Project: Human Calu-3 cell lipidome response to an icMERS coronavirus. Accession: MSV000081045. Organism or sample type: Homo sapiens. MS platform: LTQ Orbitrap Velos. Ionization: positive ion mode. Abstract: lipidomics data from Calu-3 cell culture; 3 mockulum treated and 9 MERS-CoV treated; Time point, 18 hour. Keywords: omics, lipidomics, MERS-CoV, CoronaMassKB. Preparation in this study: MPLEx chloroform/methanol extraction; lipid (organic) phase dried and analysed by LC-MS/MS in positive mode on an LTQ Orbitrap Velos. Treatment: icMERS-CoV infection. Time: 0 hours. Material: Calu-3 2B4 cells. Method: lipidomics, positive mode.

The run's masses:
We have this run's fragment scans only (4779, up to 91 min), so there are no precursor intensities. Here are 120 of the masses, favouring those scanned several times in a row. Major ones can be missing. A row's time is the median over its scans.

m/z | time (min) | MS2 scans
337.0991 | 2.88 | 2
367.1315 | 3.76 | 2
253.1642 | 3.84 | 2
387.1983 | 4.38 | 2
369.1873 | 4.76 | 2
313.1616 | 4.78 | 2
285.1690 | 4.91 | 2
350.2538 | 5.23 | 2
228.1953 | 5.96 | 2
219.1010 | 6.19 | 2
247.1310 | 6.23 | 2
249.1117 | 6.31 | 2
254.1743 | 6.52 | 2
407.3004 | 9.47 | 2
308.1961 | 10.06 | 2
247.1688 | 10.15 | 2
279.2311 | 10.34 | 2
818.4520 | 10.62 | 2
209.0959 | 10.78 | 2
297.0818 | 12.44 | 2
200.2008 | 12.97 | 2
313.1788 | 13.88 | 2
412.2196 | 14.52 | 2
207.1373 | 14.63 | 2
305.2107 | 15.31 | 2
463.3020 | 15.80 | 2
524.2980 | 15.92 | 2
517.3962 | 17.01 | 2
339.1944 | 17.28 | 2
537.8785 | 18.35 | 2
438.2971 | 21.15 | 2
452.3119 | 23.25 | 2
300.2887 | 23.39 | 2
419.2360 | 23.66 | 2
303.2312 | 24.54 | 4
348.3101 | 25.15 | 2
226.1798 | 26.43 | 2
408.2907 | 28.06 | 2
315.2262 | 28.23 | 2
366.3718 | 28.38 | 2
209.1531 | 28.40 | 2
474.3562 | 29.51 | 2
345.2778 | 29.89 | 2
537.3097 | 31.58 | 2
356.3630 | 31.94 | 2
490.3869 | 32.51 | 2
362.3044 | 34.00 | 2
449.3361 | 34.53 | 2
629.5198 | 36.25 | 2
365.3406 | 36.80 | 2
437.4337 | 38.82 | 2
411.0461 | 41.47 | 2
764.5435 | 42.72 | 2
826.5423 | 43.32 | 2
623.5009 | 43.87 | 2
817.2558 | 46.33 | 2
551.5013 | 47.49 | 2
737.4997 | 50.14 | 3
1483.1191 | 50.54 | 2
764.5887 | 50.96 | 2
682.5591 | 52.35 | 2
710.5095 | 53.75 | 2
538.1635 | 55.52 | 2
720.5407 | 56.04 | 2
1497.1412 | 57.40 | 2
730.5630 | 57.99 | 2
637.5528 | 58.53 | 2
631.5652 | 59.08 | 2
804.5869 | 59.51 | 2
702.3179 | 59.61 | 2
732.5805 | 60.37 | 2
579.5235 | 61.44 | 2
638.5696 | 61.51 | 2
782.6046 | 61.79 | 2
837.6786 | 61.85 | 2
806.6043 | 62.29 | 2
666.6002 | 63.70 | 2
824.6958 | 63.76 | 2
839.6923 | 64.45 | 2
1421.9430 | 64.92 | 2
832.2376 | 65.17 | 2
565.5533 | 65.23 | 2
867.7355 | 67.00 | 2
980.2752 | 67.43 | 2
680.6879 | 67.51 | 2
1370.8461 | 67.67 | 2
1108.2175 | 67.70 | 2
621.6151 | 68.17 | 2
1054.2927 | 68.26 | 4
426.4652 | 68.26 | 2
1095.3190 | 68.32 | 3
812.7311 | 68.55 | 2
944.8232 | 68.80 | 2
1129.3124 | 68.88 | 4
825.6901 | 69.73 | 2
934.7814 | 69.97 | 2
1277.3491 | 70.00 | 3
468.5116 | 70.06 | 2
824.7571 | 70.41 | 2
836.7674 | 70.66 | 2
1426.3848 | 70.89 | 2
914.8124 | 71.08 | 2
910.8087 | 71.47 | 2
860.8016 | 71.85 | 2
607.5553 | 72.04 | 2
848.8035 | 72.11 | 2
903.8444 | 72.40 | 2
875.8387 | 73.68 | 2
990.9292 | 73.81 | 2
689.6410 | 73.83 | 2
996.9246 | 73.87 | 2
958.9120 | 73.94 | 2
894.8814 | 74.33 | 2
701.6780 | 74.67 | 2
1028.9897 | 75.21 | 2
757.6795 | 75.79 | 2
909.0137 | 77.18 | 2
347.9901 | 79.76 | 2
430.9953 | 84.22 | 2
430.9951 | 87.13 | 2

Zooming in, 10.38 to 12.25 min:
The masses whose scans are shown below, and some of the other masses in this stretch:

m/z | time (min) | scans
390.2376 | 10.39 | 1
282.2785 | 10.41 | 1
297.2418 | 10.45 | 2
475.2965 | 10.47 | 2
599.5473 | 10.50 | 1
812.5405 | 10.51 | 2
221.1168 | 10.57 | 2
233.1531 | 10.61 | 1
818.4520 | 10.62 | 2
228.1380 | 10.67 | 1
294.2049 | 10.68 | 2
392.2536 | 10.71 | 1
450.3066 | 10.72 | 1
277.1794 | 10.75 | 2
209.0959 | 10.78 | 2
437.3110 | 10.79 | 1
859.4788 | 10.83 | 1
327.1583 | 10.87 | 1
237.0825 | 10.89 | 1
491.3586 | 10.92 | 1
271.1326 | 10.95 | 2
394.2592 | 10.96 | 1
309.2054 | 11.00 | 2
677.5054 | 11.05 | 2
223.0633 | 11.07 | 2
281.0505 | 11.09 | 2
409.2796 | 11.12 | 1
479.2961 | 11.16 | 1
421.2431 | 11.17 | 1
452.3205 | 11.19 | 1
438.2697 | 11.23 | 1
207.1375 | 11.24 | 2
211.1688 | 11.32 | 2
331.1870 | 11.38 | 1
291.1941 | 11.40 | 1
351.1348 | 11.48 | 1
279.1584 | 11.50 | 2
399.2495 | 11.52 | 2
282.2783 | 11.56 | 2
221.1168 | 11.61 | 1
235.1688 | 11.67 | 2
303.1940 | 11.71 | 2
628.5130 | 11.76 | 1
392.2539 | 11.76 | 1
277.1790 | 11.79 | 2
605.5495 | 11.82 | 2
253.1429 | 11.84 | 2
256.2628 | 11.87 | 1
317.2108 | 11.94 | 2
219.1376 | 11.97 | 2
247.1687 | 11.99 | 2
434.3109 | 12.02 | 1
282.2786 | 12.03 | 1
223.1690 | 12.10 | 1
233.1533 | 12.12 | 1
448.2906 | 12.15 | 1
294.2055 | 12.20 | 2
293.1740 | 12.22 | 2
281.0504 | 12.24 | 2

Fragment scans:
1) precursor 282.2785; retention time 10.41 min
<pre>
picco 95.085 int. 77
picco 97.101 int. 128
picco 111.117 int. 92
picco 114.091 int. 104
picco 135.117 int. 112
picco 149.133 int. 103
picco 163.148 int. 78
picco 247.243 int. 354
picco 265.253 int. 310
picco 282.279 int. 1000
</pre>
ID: [M+H]+ of FA 18:1 amide, C18H35NO; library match, given at the level the spectrum supports.
Peak formulas, by exact mass:
- 95.085 C7H11+
- 97.101 C7H13+
- 111.117 C8H15+
- 114.091 C6H12NO+
- 135.117 C10H15+
- 149.133 C11H17+
- 247.243 C18H31+ (H2O + NH3 lost)
- 265.253 C18H33O+ (NH3 lost)
- 282.279 C18H36NO+ precursor

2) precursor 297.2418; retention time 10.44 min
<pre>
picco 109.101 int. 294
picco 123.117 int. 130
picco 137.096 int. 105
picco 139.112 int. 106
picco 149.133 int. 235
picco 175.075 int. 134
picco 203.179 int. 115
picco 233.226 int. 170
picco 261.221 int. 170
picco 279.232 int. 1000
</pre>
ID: Ion formula C18H33O3+; adduct and structure open. (p = 1.00).
Peak formulas, by exact mass:
- 109.101 C8H13+
- 123.117 C9H15+
- 137.096 C9H13O+
- 139.112 C9H15O+
- 149.133 C11H17+
- 203.179 C15H23+
- 233.226 C17H29+ (CH2O2 + H2O lost)
- 261.221 C18H29O+ (2 H2O lost)
- 279.232 C18H31O2+ (H2O lost)

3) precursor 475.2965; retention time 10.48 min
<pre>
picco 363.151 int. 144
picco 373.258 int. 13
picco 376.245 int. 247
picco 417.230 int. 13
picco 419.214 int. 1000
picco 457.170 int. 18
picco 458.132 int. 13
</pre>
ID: Tentative composition C28H44O4P+. This scan alone may not settle the call. Much of the strong signal is not assigned to this ion.

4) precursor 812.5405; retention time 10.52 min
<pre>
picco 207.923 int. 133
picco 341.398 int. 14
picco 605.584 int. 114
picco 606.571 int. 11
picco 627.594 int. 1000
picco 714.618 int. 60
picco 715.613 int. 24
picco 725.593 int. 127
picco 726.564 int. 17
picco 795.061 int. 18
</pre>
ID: Tentative composition C44H79NO10P+.

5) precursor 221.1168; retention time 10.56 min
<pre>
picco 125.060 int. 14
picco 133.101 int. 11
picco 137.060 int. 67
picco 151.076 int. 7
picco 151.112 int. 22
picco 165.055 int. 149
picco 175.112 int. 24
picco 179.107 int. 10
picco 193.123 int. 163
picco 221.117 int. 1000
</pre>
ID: Ion formula C13H17O3+; adduct and structure open. (p = 1.00).
Peak formulas, by exact mass:
- 125.060 C7H9O2+ (C6H8O lost)
- 133.101 C10H13+ (C3H4O3 lost)
- 137.060 C8H9O2+ (C5H8O lost)
- 151.076 C9H11O2+ (C4H6O lost)
- 151.112 C10H15O+ (C3H2O2 lost)
- 165.055 C9H9O3+ (C4H8 lost)
- 175.112 C12H15O+ (CH2O2 lost)
- 179.107 C11H15O2+ (C2H2O lost)
- 193.123 C12H17O2+ (CO lost)
- 221.117 C13H17O3+ precursor

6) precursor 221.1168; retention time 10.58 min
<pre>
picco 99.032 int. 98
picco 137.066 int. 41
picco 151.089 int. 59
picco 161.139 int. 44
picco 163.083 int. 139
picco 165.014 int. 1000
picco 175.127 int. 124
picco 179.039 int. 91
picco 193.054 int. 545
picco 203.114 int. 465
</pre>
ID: Ion formula C13H17O3+; adduct and structure open. This scan alone may not settle the call. Much of the strong signal is not assigned to this ion.

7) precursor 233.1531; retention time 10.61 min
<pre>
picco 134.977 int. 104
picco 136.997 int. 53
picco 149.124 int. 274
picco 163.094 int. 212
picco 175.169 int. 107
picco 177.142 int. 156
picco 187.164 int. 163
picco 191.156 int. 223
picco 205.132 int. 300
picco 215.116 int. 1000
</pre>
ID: Ion formula C15H21O2+; adduct and structure open. This scan alone may not settle the call. Much of the strong signal is not assigned to this ion.

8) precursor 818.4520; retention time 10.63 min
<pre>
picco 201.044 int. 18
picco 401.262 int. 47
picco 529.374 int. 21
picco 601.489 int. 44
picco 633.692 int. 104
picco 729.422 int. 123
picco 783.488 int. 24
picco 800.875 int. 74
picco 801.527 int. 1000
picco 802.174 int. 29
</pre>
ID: Tentative composition C40H68NO16+. This scan alone may not settle the call. Much of the strong signal is not assigned to this ion.

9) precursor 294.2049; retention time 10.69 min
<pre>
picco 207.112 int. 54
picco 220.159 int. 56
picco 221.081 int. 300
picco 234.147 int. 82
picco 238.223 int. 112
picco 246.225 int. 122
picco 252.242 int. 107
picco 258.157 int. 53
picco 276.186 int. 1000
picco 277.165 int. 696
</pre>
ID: Tentative composition C17H28NO3+. Much of the strong signal is not assigned to this ion.

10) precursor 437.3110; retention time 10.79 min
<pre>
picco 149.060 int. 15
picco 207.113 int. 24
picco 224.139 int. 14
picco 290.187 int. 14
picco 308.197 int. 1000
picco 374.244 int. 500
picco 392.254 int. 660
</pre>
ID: Tentative composition C23H41N4O4+. (p = 0.54).
Peak formulas, by exact mass:
- 308.197 C16H26N3O3+
- 374.244 C21H32N3O3+
- 392.254 C21H34N3O4+ (C2H7N lost)

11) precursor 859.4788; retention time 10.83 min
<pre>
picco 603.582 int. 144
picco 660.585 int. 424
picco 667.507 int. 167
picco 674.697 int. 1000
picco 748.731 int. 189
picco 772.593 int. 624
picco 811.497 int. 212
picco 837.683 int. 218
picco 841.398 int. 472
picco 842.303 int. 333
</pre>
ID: Tentative composition C42H71N2O16+. This ion alone may not settle the call. Much of the strong signal is not assigned to this ion.

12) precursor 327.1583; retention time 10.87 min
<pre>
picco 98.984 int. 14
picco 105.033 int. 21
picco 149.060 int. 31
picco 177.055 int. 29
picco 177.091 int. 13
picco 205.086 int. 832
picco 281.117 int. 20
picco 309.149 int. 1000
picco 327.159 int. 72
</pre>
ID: Likely formula C20H22O4 ([M+H]+, ion C20H23O4+). (p = 1.00). Likely class: Organooxygen compounds.
Ranked candidates for C20H22O4 [M+H]+:
- CCOc1ccc(C(=O)CCC(=O)c2ccc(OCC)cc2)cc1 (in silico) 21%
- other 79%
Peak formulas, by exact mass:
- 205.086 C12H13O3+
- 309.149 C20H21O3+ (H2O lost)
- 327.159 C20H23O4+ precursor

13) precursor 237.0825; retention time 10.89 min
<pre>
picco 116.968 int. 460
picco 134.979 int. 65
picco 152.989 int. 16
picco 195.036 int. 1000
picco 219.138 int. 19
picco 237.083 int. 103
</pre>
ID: Likely inorganic or metal-containing ion. (p = 0.93)

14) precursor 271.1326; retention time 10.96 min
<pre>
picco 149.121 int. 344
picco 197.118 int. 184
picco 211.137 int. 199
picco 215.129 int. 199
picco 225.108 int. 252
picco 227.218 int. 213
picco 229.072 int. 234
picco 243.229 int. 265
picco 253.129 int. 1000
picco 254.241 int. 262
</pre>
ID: Ion formula C17H19O3+; adduct and structure open. This scan alone may not settle the call. Much of the strong signal is not assigned to this ion.

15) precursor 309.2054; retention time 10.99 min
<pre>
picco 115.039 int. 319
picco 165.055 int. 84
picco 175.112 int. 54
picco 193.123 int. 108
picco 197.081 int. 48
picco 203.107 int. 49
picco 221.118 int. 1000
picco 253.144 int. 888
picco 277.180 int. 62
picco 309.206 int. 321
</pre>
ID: Ion formula C18H29O4+; adduct and structure open. (p = 0.99).
Peak formulas, by exact mass:
- 115.039 C5H7O3+
- 165.055 C9H9O3+
- 175.112 C12H15O+
- 193.123 C12H17O2+
- 197.081 C10H13O4+
- 221.118 C13H17O3+ (C5H12O lost)
- 253.144 C14H21O4+ (C4H8 lost)
- 277.180 C17H25O3+ (CH4O lost)
- 309.206 C18H29O4+ precursor

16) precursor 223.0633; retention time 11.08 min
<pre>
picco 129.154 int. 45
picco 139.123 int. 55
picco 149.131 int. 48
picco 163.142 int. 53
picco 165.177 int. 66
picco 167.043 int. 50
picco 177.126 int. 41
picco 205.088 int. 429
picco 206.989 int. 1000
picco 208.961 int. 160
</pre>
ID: Likely siloxane background ion. This scan alone may not settle the call. (p = 0.93)

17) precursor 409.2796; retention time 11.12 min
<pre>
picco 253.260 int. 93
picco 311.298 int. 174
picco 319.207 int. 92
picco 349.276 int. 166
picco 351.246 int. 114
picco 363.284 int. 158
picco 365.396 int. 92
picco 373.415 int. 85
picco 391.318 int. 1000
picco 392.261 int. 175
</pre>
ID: Tentative composition C21H37N4O4+. This ion alone may not settle the call. Much of the strong signal is not assigned to this ion.

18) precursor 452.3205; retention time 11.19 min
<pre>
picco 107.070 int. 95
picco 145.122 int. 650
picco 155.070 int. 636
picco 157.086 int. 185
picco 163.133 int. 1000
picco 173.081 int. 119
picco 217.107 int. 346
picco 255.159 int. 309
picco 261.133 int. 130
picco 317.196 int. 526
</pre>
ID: [M+NH4]+ of C22H42O8, probably Bis[2-(2-butoxyethoxy)ethyl] hexandioate, CCCCOCCOCCOC(=O)CCCCC(=O)OCCOCCOCCCC. (p = 0.72).
Ranked candidates for C22H42O8 [M+NH4]+:
- Bis[2-(2-butoxyethoxy)ethyl] hexandioate, CCCCOCCOCCOC(=O)CCCCC(=O)OCCOCCOCCCC 72%
- bis[2-[2-(2-methylpropoxy)ethoxy]ethyl] hexanedioate, CC(C)COCCOCCOC(=O)CCCCC(=O)OCCOCCOCC(C)C 7%
- bis[2-(2-butoxyethoxy)ethyl] 3-methylpentanedioate, CCCCOCCOCCOC(=O)CC(C)CC(=O)OCCOCCOCCCC 3%
- other 18%
Peak formulas, by exact mass:
- 107.070 C4H11O3+
- 145.122 C8H17O2+
- 155.070 C8H11O3+
- 157.086 C8H13O3+
- 163.133 C8H19O3+
- 173.081 C8H13O4+
- 217.107 C10H17O5+

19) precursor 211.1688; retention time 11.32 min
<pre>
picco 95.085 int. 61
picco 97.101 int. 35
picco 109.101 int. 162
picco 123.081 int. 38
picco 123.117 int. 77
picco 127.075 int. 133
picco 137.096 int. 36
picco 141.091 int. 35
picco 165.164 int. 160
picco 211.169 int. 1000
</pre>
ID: Likely formula C13H22O2 ([M+H]+, ion C13H23O2+). (p = 0.99).
Ranked candidates for C13H22O2 [M+H]+:
- 2-heptyl-3,4-dimethyl-2H-furan-5-one, CCCCCCCC1OC(=O)C(C)=C1C 17%
- 5-methyl-3-(5-methylheptyl)furan-2(5H)-one, CCC(C)CCCCC1=CC(C)OC1=O 4%
- 3-nonylideneoxolan-2-one, CCCCCCCCC=C1CCOC1=O 3%
- other 76%
Peak formulas, by exact mass:
- 95.085 C7H11+
- 97.101 C7H13+
- 109.101 C8H13+
- 123.081 C8H11O+ (C5H12O lost)
- 123.117 C9H15+ (C4H8O2 lost)
- 127.075 C7H11O2+ (C6H12 lost)
- 137.096 C9H13O+ (C4H10O lost)
- 141.091 C8H13O2+ (C5H10 lost)
- 165.164 C12H21+ (CH2O2 lost)
- 211.169 C13H23O2+ precursor

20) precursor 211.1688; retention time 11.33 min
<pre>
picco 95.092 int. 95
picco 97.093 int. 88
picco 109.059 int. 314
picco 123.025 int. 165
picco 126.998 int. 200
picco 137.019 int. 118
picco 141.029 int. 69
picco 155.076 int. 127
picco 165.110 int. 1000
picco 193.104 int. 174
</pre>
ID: Ion formula C13H23O2+; adduct and structure open. This scan alone may not settle the call. Much of the strong signal is not assigned to this ion.

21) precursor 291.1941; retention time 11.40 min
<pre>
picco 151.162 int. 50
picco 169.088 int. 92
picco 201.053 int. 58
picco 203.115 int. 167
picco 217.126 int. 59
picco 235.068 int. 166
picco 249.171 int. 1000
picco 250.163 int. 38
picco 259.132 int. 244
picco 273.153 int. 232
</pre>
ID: Ion formula C18H27O3+; adduct and structure open. This scan alone may not settle the call. Much of the strong signal is not assigned to this ion.

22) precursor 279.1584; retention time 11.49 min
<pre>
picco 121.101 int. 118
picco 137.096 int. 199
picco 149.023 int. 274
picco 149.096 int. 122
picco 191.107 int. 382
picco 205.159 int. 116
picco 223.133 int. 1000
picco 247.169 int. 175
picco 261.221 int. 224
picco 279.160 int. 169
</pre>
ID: Likely formula C16H22O4 ([M+H]+, ion C16H23O4+). (p = 0.96). Likely class: Benzene and substituted derivatives.
Ranked candidates for C16H22O4 [M+H]+:
- Dibutyl phthalate, CCCCOC(=O)c1ccccc1C(=O)OCCCC 19%
- Diisobutyl phthalate, CC(C)COC(=O)c1ccccc1C(=O)OCC(C)C 12%
- other 69%
Peak formulas, by exact mass:
- 121.101 C9H13+
- 137.096 C9H13O+
- 149.023 C8H5O3+
- 149.096 C10H13O+
- 191.107 C12H15O2+ (C4H8O2 lost)
- 205.159 C14H21O+ (C2H2O3 lost)
- 223.133 C13H19O3+ (C3H4O lost)
- 279.160 C16H23O4+ precursor

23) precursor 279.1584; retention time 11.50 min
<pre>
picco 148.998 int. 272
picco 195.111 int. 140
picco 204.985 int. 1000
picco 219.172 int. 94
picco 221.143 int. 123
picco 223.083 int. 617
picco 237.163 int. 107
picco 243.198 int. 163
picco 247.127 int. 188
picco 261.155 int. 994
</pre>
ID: Ion formula C16H23O4+; adduct and structure open. This scan alone may not settle the call. Much of the strong signal is not assigned to this ion.

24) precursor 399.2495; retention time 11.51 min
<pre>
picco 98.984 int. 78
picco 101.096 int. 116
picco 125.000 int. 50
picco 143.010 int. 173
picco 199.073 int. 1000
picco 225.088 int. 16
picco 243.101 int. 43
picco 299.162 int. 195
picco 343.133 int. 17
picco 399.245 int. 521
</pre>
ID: Neutral formula C18H39O7P ([M+H]+); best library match Tri(butoxyethyl)phosphate, SMILES C(C)CCOCCOP(=O)(OCCOCCCC)OCCOCCCC.
Peak formulas, by exact mass:
- 98.984 H4O4P+
- 101.096 C6H13O+
- 125.000 C2H6O4P+
- 143.010 C2H8O5P+
- 199.073 C6H16O5P+
- 225.088 C8H18O5P+
- 299.162 C12H28O6P+

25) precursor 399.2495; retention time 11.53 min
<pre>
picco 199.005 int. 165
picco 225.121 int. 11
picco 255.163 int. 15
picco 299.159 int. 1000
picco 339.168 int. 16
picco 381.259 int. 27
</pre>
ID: Tentative composition C18H40O7P+.

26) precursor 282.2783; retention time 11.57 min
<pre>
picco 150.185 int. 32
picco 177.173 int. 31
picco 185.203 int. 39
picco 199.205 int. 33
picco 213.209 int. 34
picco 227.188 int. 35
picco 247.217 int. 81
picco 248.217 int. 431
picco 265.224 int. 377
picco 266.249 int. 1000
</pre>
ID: Tentative composition C18H36NO+.

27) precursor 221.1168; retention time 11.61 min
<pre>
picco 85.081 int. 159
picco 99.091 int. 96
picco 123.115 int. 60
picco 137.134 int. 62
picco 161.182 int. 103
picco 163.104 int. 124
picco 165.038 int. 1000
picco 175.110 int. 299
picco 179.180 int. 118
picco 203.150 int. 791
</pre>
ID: Ion formula C13H17O3+; adduct and structure open. This scan alone may not settle the call. Much of the strong signal is not assigned to this ion.

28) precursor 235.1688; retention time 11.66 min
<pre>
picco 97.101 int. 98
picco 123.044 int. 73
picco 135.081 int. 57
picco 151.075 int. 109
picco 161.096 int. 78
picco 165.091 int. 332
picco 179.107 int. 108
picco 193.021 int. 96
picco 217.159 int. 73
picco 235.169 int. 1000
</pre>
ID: Likely formula C15H22O2 ([M+H]+, ion C15H23O2+). (p = 0.92).
Peak formulas, by exact mass:
- 97.101 C7H13+
- 123.044 C7H7O2+
- 135.081 C9H11O+
- 151.075 C9H11O2+ (C6H12 lost)
- 161.096 C11H13O+ (C4H10O lost)
- 165.091 C10H13O2+ (C5H10 lost)
- 179.107 C11H15O2+ (C4H8 lost)
- 217.159 C15H21O+ (H2O lost)
- 235.169 C15H23O2+ precursor

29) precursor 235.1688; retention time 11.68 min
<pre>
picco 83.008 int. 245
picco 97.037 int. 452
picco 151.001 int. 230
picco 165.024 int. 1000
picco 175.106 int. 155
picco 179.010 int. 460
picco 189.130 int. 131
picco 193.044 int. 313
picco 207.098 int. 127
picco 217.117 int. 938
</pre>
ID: Ion formula C15H23O2+; adduct and structure open. This scan alone may not settle the call. Much of the strong signal is not assigned to this ion.

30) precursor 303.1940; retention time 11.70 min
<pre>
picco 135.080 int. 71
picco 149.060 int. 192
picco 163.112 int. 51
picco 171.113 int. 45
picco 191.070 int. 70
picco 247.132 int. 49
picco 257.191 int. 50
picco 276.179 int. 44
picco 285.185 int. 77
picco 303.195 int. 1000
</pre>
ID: Ion formula C19H27O3+; adduct and structure open. (p = 0.99).
Peak formulas, by exact mass:
- 135.080 C9H11O+
- 149.060 C9H9O2+
- 163.112 C11H15O+
- 191.070 C11H11O3+
- 247.132 C15H19O3+ (C4H8 lost)
- 257.191 C18H25O+ (CH2O2 lost)
- 285.185 C19H25O2+ (H2O lost)
- 303.195 C19H27O3+ precursor

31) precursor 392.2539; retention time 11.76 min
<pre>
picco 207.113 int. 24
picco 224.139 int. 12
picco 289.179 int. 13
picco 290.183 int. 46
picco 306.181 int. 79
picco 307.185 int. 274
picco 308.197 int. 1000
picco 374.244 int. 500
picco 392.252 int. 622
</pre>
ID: Losses from the precursor: H2O to 374.244. Formula candidates: C21H34N3O4+ 0.73. If right, neutral C21H33N3O4, [M+H]+. Assuming C21H34N3O4+: assigned product ions: 374.244 C21H32N3O3+, 308.197 C16H26N3O3+, 306.181 C16H24N3O3+. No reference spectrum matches.

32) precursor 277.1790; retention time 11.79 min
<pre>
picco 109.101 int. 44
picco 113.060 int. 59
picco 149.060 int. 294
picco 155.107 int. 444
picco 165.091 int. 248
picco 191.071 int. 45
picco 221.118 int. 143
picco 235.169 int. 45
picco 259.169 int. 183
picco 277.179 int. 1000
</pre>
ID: Ion formula C17H25O3+; adduct and structure open. (p = 0.98).
Peak formulas, by exact mass:
- 109.101 C8H13+
- 113.060 C6H9O2+
- 149.060 C9H9O2+
- 155.107 C9H15O2+
- 165.091 C10H13O2+
- 191.071 C11H11O3+ (C6H14 lost)
- 221.118 C13H17O3+ (C4H8 lost)
- 235.169 C15H23O2+ (C2H2O lost)
- 259.169 C17H23O2+ (H2O lost)
- 277.179 C17H25O3+ precursor

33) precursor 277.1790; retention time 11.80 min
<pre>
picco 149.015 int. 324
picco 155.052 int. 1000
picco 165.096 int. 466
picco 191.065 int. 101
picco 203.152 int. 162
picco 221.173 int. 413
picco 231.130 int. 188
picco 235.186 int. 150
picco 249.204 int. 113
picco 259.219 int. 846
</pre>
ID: Ion formula C17H25O3+; adduct and structure open. This scan alone may not settle the call. Much of the strong signal is not assigned to this ion.

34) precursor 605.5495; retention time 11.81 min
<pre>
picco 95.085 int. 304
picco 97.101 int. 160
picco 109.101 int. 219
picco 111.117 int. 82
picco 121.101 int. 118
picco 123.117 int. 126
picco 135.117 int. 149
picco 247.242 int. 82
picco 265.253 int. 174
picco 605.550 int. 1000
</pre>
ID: Ion formula C39H73O4+; adduct and structure open. (p = 1.00). Likely class: Glycerolipids.
Peak formulas, by exact mass:
- 95.085 C7H11+
- 97.101 C7H13+
- 109.101 C8H13+
- 111.117 C8H15+
- 121.101 C9H13+
- 123.117 C9H15+
- 135.117 C10H15+
- 247.242 C18H31+
- 265.253 C18H33O+
- 605.550 C39H73O4+ precursor

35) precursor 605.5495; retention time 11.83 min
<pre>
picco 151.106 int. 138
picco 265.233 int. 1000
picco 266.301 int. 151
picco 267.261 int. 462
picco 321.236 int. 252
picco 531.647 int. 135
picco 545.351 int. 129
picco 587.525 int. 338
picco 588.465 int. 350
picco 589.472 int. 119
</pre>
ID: Ion formula C39H73O4+; adduct and structure open. This scan alone may not settle the call.

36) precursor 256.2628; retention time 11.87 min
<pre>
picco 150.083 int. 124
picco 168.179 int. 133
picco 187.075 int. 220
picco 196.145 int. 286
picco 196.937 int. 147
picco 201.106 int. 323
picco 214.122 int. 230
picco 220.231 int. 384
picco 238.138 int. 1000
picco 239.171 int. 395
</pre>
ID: Tentative composition C16H34NO+. Much of the strong signal is not assigned to this ion.

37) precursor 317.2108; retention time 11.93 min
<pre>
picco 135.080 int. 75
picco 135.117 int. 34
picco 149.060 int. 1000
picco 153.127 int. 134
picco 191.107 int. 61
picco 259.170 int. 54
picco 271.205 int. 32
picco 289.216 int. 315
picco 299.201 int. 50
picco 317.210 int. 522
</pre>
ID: Ion formula C20H29O3+; adduct and structure open. (p = 0.99).
Peak formulas, by exact mass:
- 135.080 C9H11O+
- 149.060 C9H9O2+
- 153.127 C10H17O+
- 191.107 C12H15O2+
- 259.170 C17H23O2+ (C3H6O lost)
- 289.216 C19H29O2+ (CO lost)
- 299.201 C20H27O2+ (H2O lost)
- 317.210 C20H29O3+ precursor

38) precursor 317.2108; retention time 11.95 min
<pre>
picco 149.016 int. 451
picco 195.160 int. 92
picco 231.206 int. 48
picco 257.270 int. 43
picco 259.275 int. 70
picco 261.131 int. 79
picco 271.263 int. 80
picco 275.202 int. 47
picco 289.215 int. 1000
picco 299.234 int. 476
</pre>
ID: Tentative composition C20H29O3+. (p = 0.76).
Ranked candidates for C20H28O3 [M+H]+:
- CC(C)C1CCC23CC4C(C)C(=O)C5OC54C2(C)CC(=O)C13C 10%
- other 90%
Peak formulas, by exact mass:
- 275.202 C18H27O2+ (C2H2O lost)
- 289.215 C19H29O2+ (CO lost)

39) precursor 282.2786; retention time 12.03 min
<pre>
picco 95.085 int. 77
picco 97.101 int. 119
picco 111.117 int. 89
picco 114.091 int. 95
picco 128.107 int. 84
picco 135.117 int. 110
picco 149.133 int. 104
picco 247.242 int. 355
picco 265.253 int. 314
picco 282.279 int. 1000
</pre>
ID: FA 18:1 amide, C18H35NO, [M+H]+ (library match). Compound class: fatty acid amide.
Peak formulas, by exact mass:
- 95.085 C7H11+
- 97.101 C7H13+
- 111.117 C8H15+
- 114.091 C6H12NO+
- 128.107 C7H14NO+
- 135.117 C10H15+
- 149.133 C11H17+
- 247.242 C18H31+ (H2O + NH3 lost)
- 265.253 C18H33O+ (NH3 lost)
- 282.279 C18H36NO+ precursor

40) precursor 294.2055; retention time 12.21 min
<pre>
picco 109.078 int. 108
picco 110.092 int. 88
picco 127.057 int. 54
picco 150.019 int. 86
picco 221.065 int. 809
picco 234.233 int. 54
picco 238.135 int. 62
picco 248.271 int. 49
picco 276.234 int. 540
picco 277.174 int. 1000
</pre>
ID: Tentative composition C17H28NO3+. Much of the strong signal is not assigned to this ion.

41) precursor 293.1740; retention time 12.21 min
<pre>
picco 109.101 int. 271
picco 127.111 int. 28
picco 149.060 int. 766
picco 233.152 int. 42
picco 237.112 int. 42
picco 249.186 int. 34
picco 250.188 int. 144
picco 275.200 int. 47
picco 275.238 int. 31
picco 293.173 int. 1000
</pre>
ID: Ion formula C17H25O4+; adduct and structure open. (p = 1.00).
Peak formulas, by exact mass:
- 109.101 C8H13+
- 149.060 C9H9O2+
- 237.112 C13H17O4+ (C4H8 lost)
- 249.186 C16H25O2+ (CO2 lost)
- 293.173 C17H25O4+ precursor

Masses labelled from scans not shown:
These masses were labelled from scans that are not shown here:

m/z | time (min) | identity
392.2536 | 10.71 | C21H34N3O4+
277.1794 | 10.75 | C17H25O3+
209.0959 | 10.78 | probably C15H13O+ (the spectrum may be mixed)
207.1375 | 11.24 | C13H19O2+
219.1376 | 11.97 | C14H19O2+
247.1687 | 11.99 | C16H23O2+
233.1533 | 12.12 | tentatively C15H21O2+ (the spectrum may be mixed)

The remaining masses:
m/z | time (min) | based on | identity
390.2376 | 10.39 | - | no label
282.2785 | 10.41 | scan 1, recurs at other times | putatively FA 18:1 amide, C18H35NO [M+H]+, usually a lab contaminant (perhaps background, or a peak's tail)
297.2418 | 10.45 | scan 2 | C18H33O3+
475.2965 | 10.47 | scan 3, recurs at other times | tentatively C28H44O4P+ (the spectrum may be mixed) (perhaps background, or a peak's tail)
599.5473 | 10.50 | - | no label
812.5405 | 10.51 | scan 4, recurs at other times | tentatively C44H79NO10P+ (perhaps background, or a peak's tail)
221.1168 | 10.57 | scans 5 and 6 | C13H17O3+
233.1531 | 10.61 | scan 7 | probably C15H21O2+ (the spectrum may be mixed)
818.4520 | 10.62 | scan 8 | tentatively C40H68NO16+ (the spectrum may be mixed)
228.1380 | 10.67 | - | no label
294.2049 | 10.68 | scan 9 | tentatively C17H28NO3+ (the spectrum may be mixed)
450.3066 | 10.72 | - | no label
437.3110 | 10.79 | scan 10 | tentatively C23H41N4O4+
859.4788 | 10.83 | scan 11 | tentatively C42H71N2O16+ (the spectrum may be mixed)
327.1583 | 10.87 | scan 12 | probably C20H22O4 [M+H]+
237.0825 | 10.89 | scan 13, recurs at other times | probably an inorganic or metal-containing ion (perhaps background, or a peak's tail)
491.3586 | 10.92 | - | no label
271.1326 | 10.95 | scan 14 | probably C17H19O3+ (the spectrum may be mixed)
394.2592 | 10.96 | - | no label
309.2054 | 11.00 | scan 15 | C18H29O4+
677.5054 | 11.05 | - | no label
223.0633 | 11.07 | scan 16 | probably a siloxane background ion
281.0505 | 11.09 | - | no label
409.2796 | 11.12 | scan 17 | tentatively C21H37N4O4+ (the spectrum may be mixed)
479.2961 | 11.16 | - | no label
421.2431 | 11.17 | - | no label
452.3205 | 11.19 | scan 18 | likely Bis[2-(2-butoxyethoxy)ethyl] hexandioate, C22H42O8 [M+NH4]+, usually a lab contaminant
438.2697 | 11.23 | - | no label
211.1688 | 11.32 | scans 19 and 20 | probably C13H22O2 [M+H]+
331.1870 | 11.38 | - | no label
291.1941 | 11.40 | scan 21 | probably C18H27O3+ (the spectrum may be mixed)
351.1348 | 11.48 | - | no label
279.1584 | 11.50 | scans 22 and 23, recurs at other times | probably C16H22O4 [M+H]+ (perhaps background, or a peak's tail)
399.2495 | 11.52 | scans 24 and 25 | putatively Tri(butoxyethyl)phosphate, C18H39O7P [M+H]+, usually a lab contaminant
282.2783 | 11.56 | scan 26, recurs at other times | tentatively C18H36NO+ (perhaps background, or a peak's tail)
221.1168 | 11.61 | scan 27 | probably C13H17O3+ (the spectrum may be mixed)
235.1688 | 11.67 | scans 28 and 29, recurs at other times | probably C15H22O2 [M+H]+ (perhaps background, or a peak's tail)
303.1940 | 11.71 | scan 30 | C19H27O3+
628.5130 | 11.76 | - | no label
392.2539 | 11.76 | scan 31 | no label
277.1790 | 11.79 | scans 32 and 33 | C17H25O3+
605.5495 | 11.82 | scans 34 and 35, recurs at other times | C39H73O4+ (perhaps background, or a peak's tail)
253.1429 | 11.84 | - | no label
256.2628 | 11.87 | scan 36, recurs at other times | tentatively C16H34NO+ (the spectrum may be mixed) (perhaps background, or a peak's tail)
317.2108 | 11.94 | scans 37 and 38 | C20H29O3+
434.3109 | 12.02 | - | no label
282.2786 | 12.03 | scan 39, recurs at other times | putatively FA 18:1 amide, C18H35NO [M+H]+, usually a lab contaminant (perhaps background, or a peak's tail)
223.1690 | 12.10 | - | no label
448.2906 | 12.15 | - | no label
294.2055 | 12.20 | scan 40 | tentatively C17H28NO3+ (the spectrum may be mixed)
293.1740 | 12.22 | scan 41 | C17H25O4+
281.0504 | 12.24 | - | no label